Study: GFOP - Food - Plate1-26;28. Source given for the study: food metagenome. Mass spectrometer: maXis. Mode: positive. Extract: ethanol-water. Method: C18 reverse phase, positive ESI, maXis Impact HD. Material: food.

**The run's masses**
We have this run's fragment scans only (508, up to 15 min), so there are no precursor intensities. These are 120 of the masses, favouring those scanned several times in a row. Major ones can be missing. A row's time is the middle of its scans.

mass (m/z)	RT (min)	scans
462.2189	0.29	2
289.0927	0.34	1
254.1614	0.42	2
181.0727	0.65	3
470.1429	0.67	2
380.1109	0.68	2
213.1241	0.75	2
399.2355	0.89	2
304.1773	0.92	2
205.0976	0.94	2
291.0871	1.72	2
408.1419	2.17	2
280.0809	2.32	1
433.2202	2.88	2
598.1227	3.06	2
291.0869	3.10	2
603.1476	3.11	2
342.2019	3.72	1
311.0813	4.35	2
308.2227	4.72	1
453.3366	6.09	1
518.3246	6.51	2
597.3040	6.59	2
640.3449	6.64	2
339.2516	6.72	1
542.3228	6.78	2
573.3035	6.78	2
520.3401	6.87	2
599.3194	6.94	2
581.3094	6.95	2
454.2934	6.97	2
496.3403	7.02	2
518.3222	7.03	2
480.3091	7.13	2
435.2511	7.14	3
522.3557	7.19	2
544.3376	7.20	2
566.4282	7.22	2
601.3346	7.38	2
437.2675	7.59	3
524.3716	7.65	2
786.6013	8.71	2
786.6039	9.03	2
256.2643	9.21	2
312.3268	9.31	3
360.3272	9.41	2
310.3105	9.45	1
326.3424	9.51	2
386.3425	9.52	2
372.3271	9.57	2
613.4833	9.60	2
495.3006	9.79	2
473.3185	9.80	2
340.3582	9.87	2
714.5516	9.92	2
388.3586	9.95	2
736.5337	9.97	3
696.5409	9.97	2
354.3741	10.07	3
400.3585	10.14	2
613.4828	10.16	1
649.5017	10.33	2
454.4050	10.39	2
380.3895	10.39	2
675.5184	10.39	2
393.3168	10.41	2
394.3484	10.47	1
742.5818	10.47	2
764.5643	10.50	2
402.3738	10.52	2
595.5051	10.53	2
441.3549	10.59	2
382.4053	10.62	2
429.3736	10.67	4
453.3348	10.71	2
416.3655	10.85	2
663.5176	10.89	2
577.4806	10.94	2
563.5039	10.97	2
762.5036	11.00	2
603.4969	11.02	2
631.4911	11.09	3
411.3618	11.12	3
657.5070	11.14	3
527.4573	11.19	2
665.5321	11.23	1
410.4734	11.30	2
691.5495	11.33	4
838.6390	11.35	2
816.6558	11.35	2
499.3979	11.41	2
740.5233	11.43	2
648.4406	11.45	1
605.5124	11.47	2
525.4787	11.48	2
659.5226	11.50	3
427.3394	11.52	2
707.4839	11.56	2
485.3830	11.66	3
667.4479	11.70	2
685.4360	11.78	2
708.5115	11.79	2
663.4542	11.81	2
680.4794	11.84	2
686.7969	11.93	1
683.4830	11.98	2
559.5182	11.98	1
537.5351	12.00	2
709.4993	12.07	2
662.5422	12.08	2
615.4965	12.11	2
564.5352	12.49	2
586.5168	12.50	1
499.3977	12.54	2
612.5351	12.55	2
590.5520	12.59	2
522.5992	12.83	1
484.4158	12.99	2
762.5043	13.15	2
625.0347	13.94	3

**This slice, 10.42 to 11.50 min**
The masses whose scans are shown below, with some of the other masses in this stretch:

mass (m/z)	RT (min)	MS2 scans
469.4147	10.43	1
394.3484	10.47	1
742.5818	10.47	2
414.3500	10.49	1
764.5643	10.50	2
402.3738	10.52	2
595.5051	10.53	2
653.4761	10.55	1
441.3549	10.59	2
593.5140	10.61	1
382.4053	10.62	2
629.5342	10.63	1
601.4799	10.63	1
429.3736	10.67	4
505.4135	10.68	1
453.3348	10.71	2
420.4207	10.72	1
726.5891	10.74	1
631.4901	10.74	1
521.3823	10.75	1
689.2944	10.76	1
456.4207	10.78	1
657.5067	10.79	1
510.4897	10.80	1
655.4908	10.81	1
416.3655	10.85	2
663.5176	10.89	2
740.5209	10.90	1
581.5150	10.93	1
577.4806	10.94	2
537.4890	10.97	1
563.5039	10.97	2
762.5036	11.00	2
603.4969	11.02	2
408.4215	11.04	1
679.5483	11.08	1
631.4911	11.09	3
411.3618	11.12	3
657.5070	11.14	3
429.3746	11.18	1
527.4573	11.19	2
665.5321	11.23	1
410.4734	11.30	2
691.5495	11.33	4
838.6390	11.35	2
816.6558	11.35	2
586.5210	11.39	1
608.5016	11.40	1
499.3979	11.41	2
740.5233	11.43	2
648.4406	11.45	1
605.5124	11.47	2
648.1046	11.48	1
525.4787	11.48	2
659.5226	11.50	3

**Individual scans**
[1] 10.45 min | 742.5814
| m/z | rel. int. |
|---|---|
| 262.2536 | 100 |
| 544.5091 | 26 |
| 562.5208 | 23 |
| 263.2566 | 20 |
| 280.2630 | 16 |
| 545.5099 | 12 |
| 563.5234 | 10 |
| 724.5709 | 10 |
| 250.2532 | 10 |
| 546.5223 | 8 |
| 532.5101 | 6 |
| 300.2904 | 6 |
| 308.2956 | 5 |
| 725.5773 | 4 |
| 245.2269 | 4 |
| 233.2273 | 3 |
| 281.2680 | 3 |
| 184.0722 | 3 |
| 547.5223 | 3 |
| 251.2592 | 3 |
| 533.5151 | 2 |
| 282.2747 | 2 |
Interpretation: Ion C42H80NO9+, likely [M+H]+ of C42H79NO9; structure open. Confidence 1.00. Class: Sphingolipids.
Annotated peaks:
  250.2532 = C17H32N+
  262.2536 = C18H32N+
  300.2904 = C18H38NO2+
  308.2956 = C20H38NO+
  532.5101 = C35H66NO2+
  562.5208 = C36H68NO3+

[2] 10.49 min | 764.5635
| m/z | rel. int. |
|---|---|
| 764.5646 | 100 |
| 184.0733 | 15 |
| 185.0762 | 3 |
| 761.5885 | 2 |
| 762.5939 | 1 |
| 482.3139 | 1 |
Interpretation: Elutes with scan 1, and the two masses fit one molecule, C42H79NO9, as [M+H]+ there and [M+Na]+ here. Without that clue: [M+H]+ of PC O-36:6, C44H78NO7P (rule-based lipid annotation).
Annotated peaks:
  184.0733 = C5H15NO4P+
  764.5646 = C44H79NO7P+ precursor

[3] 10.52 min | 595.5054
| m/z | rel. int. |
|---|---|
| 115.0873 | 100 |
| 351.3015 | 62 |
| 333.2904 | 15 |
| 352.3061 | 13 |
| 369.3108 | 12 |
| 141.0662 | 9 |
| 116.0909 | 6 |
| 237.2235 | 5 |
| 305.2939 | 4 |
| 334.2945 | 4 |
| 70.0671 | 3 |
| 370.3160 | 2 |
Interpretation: Ion C35H67N2O5+, likely [M+H]+ of C35H66N2O5; structure open. Confidence 0.83.
Ranked candidates for C35H66N2O5 [M+H]+:
  CCCCC=CCCCCCCCC(=O)OC(CCCCCCCC)CCCCCCC(=O)NC(CCCN)C(=O)O 0.27
  CCCCCCCCCCCCCC(CC(=O)NC1CCCNC1=O)OC(=O)CC(O)CCCCCCCCCCC (in silico) 0.05
  CCCCC=CCCCCCCCC(=O)OC(CCCCCCCCCCCCC)CC(=O)NC(CCCN)C(=O)O (in silico) 0.04
  not listed 0.64
Annotated peaks:
  115.0873 = C5H11N2O+
  141.0662 = C6H9N2O2+
  237.2235 = C16H29O+
  333.2904 = C21H37N2O+
  351.3015 = C21H39N2O2+

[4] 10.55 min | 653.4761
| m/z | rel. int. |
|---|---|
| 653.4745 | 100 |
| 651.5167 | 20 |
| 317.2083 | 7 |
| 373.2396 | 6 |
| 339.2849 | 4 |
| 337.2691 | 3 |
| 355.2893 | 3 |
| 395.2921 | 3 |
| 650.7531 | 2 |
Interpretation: Ion formula probably C39H66NaO6+. This scan alone may not settle the call.

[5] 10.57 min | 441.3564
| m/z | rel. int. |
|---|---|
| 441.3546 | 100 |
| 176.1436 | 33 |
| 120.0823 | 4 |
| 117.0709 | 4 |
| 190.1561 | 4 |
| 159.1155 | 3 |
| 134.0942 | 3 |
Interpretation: By mass alone: 120.0823 C8H10N+, 117.0709 C9H9+. No confident formula. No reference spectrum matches.

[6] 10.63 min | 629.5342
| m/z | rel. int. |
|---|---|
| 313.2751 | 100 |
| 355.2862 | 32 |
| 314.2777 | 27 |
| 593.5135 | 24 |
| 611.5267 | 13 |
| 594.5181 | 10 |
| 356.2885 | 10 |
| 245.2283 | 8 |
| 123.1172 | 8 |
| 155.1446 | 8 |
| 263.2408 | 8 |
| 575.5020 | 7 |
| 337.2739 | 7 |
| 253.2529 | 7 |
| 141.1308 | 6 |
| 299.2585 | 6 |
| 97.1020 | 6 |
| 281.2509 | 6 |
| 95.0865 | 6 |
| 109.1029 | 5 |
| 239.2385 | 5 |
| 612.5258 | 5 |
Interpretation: Ion formula probably C37H73O7+.
Annotated peaks:
  95.0865 = C7H11+
  97.1020 = C7H13+
  109.1029 = C8H13+
  123.1172 = C9H15+
  155.1446 = C10H19O+
  239.2385 = C16H31O+
  245.2283 = C18H29+
  253.2529 = C17H33O+
  281.2509 = C18H33O2+
  299.2585 = C18H35O3+
  313.2751 = C19H37O3+
  337.2739 = C21H37O3+
  355.2862 = C21H39O4+
  593.5135 = C37H69O5+ (2 H2O lost)
  611.5267 = C37H71O6+ (H2O lost)

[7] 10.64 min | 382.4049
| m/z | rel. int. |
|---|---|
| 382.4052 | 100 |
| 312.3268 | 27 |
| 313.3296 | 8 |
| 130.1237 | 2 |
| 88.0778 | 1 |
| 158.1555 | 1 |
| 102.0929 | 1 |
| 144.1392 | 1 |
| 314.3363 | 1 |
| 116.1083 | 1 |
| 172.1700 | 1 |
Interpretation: Likely amylamine-C20:0, CCCCCCCCCCCCCCCCCCCC(=O)NCCCCC or a close isomer (C25H51NO, [M+H]+). Confidence 0.82. Class: Fatty Acyls.
Ranked candidates for C25H51NO [M+H]+:
  amylamine-C20:0, CCCCCCCCCCCCCCCCCCCC(=O)NCCCCC 0.23
  CCCCCCCCCCCCCCCCCCCC(=O)NCC(C)CC (in silico) 0.05
  CCCCCCCCCCCCCCCCCCCC(=O)NCCC(C)C (in silico) 0.03
  not listed 0.69
Annotated peaks:
  102.0929 = C5H12NO+
  130.1237 = C7H16NO+
  158.1555 = C9H20NO+
  312.3268 = C20H42NO+ (C5H10 lost)
  382.4052 = C25H52NO+ precursor

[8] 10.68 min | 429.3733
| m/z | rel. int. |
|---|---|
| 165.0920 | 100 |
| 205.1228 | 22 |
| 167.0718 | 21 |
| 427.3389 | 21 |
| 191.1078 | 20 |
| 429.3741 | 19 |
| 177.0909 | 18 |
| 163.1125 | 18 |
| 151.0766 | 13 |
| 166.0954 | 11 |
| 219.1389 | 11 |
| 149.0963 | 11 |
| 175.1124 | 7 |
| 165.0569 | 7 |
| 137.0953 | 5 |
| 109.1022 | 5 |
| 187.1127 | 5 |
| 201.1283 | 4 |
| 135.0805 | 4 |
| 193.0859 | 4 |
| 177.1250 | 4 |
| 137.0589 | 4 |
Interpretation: Ion formula probably C29H49O2+. Confidence 0.58.
Annotated peaks:
  109.1022 = C8H13+
  135.0805 = C9H11O+
  149.0963 = C10H13O+
  151.0766 = C9H11O2+
  163.1125 = C11H15O+
  165.0920 = C10H13O2+
  175.1124 = C12H15O+
  177.0909 = C11H13O2+
  187.1127 = C13H15O+
  191.1078 = C12H15O2+
  201.1283 = C14H17O+
  205.1228 = C13H17O2+
  219.1389 = C14H19O2+
  429.3741 = C29H49O2+ precursor

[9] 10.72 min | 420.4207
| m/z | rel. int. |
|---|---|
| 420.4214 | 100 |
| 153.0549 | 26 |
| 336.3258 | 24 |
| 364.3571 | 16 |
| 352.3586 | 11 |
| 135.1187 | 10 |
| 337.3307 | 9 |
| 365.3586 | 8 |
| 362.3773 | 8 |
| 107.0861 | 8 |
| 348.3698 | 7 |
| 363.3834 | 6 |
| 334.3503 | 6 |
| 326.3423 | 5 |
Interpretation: Losses from the precursor: C5H8 to 352.3586. By mass alone: 135.1187 C10H15+, 107.0861 C8H11+. No confident formula. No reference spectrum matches.

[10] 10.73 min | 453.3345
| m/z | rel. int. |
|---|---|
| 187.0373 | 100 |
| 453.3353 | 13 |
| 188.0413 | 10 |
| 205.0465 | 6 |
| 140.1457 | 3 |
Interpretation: Ion formula probably C28H46NaO3+. Confidence 0.58.
Ranked candidates for C28H46O3 [M+Na]+:
  Cc1c(O)cc2c(c1C=O)OC(C)(CCCC(C)CCCC(C)CCCC(C)C)CC2 0.11
  Cc1cc(O)c(C=O)c2c1OC(C)(CCCC(C)CCCC(C)CCCC(C)C)CC2 0.10
  CC(=O)c1c(O)ccc2c1OC(C)(CCCC(C)CCCC(C)CCCC(C)C)CC2 0.06
  CC(=O)c1cc2c(cc1O)OC(C)(CCCC(C)CCCC(C)CCCC(C)C)CC2 0.04
  not listed 0.69
Annotated peaks:
  187.0373 = C9H8NaO3+
  453.3353 = C28H46NaO3+ precursor

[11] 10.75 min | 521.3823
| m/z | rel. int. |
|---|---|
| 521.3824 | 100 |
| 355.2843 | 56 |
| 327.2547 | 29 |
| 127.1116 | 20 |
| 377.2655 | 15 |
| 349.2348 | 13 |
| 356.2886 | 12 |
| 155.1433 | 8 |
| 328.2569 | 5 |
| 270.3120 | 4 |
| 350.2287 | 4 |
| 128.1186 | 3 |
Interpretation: Ion formula probably C29H54NaO6+.
Annotated peaks:
  127.1116 = C8H15O+
  155.1433 = C10H19O+
  349.2348 = C19H34NaO4+
  521.3824 = C29H54NaO6+ precursor

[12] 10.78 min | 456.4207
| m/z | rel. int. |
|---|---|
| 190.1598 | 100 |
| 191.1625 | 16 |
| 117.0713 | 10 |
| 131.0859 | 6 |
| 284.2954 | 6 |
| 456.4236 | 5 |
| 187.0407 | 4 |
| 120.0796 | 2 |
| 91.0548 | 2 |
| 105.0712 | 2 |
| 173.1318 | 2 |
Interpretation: Tentative formulas, best first: C31H54NO+, score 0.87. The first would be C31H53NO as [M+H]+. If C31H54NO+: assigned product ions: 284.2954 C18H38NO+, 190.1598 C13H20N+, 131.0859 C10H11+, 117.0713 C9H9+. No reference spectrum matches.

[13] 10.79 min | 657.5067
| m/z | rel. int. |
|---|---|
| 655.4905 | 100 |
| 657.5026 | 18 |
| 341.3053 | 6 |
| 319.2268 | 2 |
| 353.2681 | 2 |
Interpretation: Ion formula C39H70NaO6+; adduct and structure open.

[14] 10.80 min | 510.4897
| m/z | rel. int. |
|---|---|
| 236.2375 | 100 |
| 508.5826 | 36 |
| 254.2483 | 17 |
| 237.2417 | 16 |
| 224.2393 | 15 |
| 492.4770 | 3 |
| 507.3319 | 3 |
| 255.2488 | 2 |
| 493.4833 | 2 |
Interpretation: A weak lead: Cer 32:1;O2, C32H63NO3, [M+H]+. This scan alone may not settle the call. Confidence 0.64.
Annotated peaks:
  224.2393 = C15H30N+
  236.2375 = C16H30N+
  254.2483 = C16H32NO+

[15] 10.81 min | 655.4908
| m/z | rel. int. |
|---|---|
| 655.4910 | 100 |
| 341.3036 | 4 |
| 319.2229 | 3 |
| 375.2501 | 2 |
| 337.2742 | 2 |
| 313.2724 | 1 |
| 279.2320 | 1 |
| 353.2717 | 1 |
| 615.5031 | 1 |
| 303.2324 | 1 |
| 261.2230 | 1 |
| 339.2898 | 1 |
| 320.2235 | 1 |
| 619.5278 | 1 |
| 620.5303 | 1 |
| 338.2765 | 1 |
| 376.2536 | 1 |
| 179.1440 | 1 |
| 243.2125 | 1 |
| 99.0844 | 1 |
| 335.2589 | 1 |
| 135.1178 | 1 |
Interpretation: Ion formula C39H68NaO6+; adduct and structure open. This scan alone may not settle the call.

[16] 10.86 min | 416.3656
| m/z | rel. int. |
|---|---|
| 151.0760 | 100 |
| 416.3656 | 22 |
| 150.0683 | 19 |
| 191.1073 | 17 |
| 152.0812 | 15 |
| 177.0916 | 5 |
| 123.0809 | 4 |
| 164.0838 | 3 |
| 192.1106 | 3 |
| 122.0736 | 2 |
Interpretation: Tentative formulas, best first: C24H51NO2P+, score 0.10. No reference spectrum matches.

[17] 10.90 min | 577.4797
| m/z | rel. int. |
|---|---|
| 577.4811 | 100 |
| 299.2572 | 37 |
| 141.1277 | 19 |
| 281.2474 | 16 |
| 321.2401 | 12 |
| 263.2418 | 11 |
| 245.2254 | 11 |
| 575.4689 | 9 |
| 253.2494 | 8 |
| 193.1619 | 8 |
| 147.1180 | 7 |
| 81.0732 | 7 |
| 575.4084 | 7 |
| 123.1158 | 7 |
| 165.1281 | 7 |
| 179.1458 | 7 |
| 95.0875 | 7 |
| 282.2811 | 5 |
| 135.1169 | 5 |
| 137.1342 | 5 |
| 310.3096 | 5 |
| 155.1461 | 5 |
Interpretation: By mass alone: 147.1180 C11H15+, 137.1342 C10H17+, 135.1169 C10H15+. No confident formula. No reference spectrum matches.

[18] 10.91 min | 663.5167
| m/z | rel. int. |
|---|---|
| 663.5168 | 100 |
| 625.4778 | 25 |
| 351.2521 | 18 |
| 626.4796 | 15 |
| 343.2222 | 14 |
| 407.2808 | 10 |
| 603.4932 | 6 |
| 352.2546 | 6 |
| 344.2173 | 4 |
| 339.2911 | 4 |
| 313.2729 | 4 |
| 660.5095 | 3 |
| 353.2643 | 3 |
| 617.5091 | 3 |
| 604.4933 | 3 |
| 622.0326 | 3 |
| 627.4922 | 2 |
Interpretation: Ion formula probably C38H72NaO7+. This ion alone may not settle the call.

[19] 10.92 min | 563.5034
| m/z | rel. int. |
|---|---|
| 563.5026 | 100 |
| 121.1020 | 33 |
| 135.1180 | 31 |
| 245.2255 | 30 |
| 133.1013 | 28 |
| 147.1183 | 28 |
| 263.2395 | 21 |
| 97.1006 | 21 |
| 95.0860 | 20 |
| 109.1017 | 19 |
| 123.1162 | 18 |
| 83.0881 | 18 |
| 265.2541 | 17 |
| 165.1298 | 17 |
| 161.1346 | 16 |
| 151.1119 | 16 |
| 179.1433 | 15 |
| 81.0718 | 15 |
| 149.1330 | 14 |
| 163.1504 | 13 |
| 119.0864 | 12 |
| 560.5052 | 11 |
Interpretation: Ion formula probably C36H67O4+. Confidence 0.60.
Annotated peaks:
  95.0860 = C7H11+
  109.1017 = C8H13+
  119.0864 = C9H11+
  121.1020 = C9H13+
  133.1013 = C10H13+
  135.1180 = C10H15+
  147.1183 = C11H15+
  149.1330 = C11H17+
  151.1119 = C10H15O+
  179.1433 = C12H19O+
  263.2395 = C18H31O+
  265.2541 = C18H33O+
  563.5026 = C36H67O4+ precursor

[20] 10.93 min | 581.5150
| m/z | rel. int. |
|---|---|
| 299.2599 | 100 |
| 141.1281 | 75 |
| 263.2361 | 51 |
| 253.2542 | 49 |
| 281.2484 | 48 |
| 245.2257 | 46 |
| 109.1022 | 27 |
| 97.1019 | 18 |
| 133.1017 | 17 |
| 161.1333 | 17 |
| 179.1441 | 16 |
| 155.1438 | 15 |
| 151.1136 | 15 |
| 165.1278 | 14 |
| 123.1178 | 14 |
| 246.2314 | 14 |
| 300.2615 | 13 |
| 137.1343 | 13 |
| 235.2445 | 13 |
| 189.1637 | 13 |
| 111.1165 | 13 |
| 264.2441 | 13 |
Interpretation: By mass alone: 161.1333 C12H17+, 151.1136 C10H15O+, 137.1343 C10H17+, 133.1017 C10H13+, 123.1178 C9H15+, 111.1165 C8H15+, 109.1022 C8H13+, 97.1019 C7H13+. No confident formula. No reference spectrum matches.

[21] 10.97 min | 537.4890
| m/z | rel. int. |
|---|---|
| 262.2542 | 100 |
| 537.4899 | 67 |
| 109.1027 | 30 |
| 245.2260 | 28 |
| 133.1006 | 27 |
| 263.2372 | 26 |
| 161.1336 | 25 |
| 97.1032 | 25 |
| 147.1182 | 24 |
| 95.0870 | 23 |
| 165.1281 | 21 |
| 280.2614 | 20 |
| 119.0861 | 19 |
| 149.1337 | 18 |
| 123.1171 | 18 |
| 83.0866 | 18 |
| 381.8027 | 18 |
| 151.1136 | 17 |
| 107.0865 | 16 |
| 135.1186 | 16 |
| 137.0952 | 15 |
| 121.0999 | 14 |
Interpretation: By mass alone: 161.1336 C12H17+, 151.1136 C10H15O+, 149.1337 C11H17+, 147.1182 C11H15+, 135.1186 C10H15+, 123.1171 C9H15+, 119.0861 C9H11+, 109.1027 C8H13+, 107.0865 C8H11+, 95.0870 C7H11+, 83.0866 C6H11+. No confident formula. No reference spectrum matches.

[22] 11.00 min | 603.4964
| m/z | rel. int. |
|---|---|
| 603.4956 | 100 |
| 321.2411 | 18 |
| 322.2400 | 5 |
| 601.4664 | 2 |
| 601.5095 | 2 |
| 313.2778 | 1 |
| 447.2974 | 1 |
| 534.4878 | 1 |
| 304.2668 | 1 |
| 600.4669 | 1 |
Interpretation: Ion C36H68NaO5+, likely [M+Na]+ of C36H68O5; structure open. This scan alone may not settle the call. Confidence 0.80.
Ranked candidates for C36H68O5 [M+Na]+:
  12-[(Z,12R)-12-hydroxyoctadec-9-enoyl]oxyoctadecanoic acid, CCCCCCC(O)CC=CCCCCCCCC(=O)OC(CCCCCC)CCCCCCCCCCC(=O)O 0.23
  [(Z,12R)-12-hydroxyoctadec-9-enoyl] 12-hydroxyoctadecanoate, CCCCCCC(O)CC=CCCCCCCCC(=O)OC(=O)CCCCCCCCCCC(O)CCCCCC 0.06
  not listed 0.71
Annotated peaks:
  321.2411 = C18H34NaO3+
  603.4956 = C36H68NaO5+ precursor

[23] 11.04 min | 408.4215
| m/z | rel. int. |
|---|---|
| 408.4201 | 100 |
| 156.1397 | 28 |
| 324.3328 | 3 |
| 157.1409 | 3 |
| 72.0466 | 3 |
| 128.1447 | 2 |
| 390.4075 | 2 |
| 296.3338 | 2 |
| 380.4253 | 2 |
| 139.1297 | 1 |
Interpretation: Ion C27H54NO+, likely [M+H]+ of C27H53NO; structure open. Confidence 0.82.
Annotated peaks:
  128.1447 = C8H18N+
  156.1397 = C9H18NO+
  296.3338 = C20H42N+
  380.4253 = C26H54N+ (CO lost)
  408.4201 = C27H54NO+ precursor

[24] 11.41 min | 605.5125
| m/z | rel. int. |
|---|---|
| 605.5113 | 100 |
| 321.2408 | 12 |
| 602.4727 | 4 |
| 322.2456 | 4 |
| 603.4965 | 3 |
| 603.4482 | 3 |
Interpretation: Ion formula probably C36H70NaO5+.

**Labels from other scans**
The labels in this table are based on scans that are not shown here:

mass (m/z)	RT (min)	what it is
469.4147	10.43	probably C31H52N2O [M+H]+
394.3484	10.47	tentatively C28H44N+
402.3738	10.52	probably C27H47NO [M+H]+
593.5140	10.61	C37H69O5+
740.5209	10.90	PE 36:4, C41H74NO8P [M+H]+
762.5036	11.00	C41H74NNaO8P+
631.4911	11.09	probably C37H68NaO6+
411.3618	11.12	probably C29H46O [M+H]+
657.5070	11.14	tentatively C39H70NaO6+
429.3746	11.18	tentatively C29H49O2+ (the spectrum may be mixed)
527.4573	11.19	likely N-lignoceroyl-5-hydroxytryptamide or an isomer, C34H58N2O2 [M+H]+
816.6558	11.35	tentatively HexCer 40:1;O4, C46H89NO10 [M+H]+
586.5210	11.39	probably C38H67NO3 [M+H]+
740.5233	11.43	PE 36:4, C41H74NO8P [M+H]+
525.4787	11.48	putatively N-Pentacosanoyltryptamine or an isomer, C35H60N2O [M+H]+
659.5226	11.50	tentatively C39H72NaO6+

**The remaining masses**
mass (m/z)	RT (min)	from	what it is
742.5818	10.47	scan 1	probably C42H79NO9 [M+H]+
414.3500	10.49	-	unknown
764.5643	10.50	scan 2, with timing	PC O-36:6, C44H78NO7P [M+H]+, though it may just be [M+Na]+ of the molecule that gives 742.5818 (C42H79NO9)
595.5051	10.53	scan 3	probably C35H66N2O5 [M+H]+
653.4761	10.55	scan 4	tentatively C39H66NaO6+
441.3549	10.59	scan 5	unknown
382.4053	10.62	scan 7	likely amylamine-C20:0 or an isomer, C25H51NO [M+H]+
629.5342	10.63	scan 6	tentatively C37H73O7+
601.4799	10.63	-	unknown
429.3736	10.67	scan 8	tentatively C29H49O2+
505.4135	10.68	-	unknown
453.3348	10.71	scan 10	tentatively C28H46NaO3+
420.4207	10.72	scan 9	unknown
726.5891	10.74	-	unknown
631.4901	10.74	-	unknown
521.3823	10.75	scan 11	tentatively C29H54NaO6+
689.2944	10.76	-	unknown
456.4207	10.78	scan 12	unknown
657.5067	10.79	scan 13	probably C39H70NaO6+
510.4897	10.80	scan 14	tentatively Cer 32:1;O2, C32H63NO3 [M+H]+
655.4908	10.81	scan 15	probably C39H68NaO6+
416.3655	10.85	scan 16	unknown
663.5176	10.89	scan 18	tentatively C38H72NaO7+
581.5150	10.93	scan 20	unknown
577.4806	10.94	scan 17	unknown
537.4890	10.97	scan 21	unknown
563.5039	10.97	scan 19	tentatively C36H67O4+
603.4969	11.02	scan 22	probably C36H68O5 [M+Na]+
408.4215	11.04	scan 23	probably C27H53NO [M+H]+
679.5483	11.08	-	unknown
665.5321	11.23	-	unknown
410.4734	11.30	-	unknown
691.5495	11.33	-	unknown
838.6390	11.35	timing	probably [M+Na]+ of the molecule that gives 816.6558 (tentatively HexCer 40:1;O4)
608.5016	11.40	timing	probably [M+Na]+ of the molecule that gives 586.5210 (C38H67NO3)
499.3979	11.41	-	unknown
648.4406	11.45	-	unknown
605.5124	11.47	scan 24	tentatively C36H70NaO5+
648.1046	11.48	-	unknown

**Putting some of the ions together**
- At 11.35 min, 2 masses probably come from one molecule, tentatively HexCer 40:1;O4 (C46H89NO10): 816.6558 [M+H]+ and 838.6390 [M+Na]+.
- At 11.39 min, 2 masses probably come from one molecule, C38H67NO3: 586.5210 [M+H]+ and 608.5016 [M+Na]+.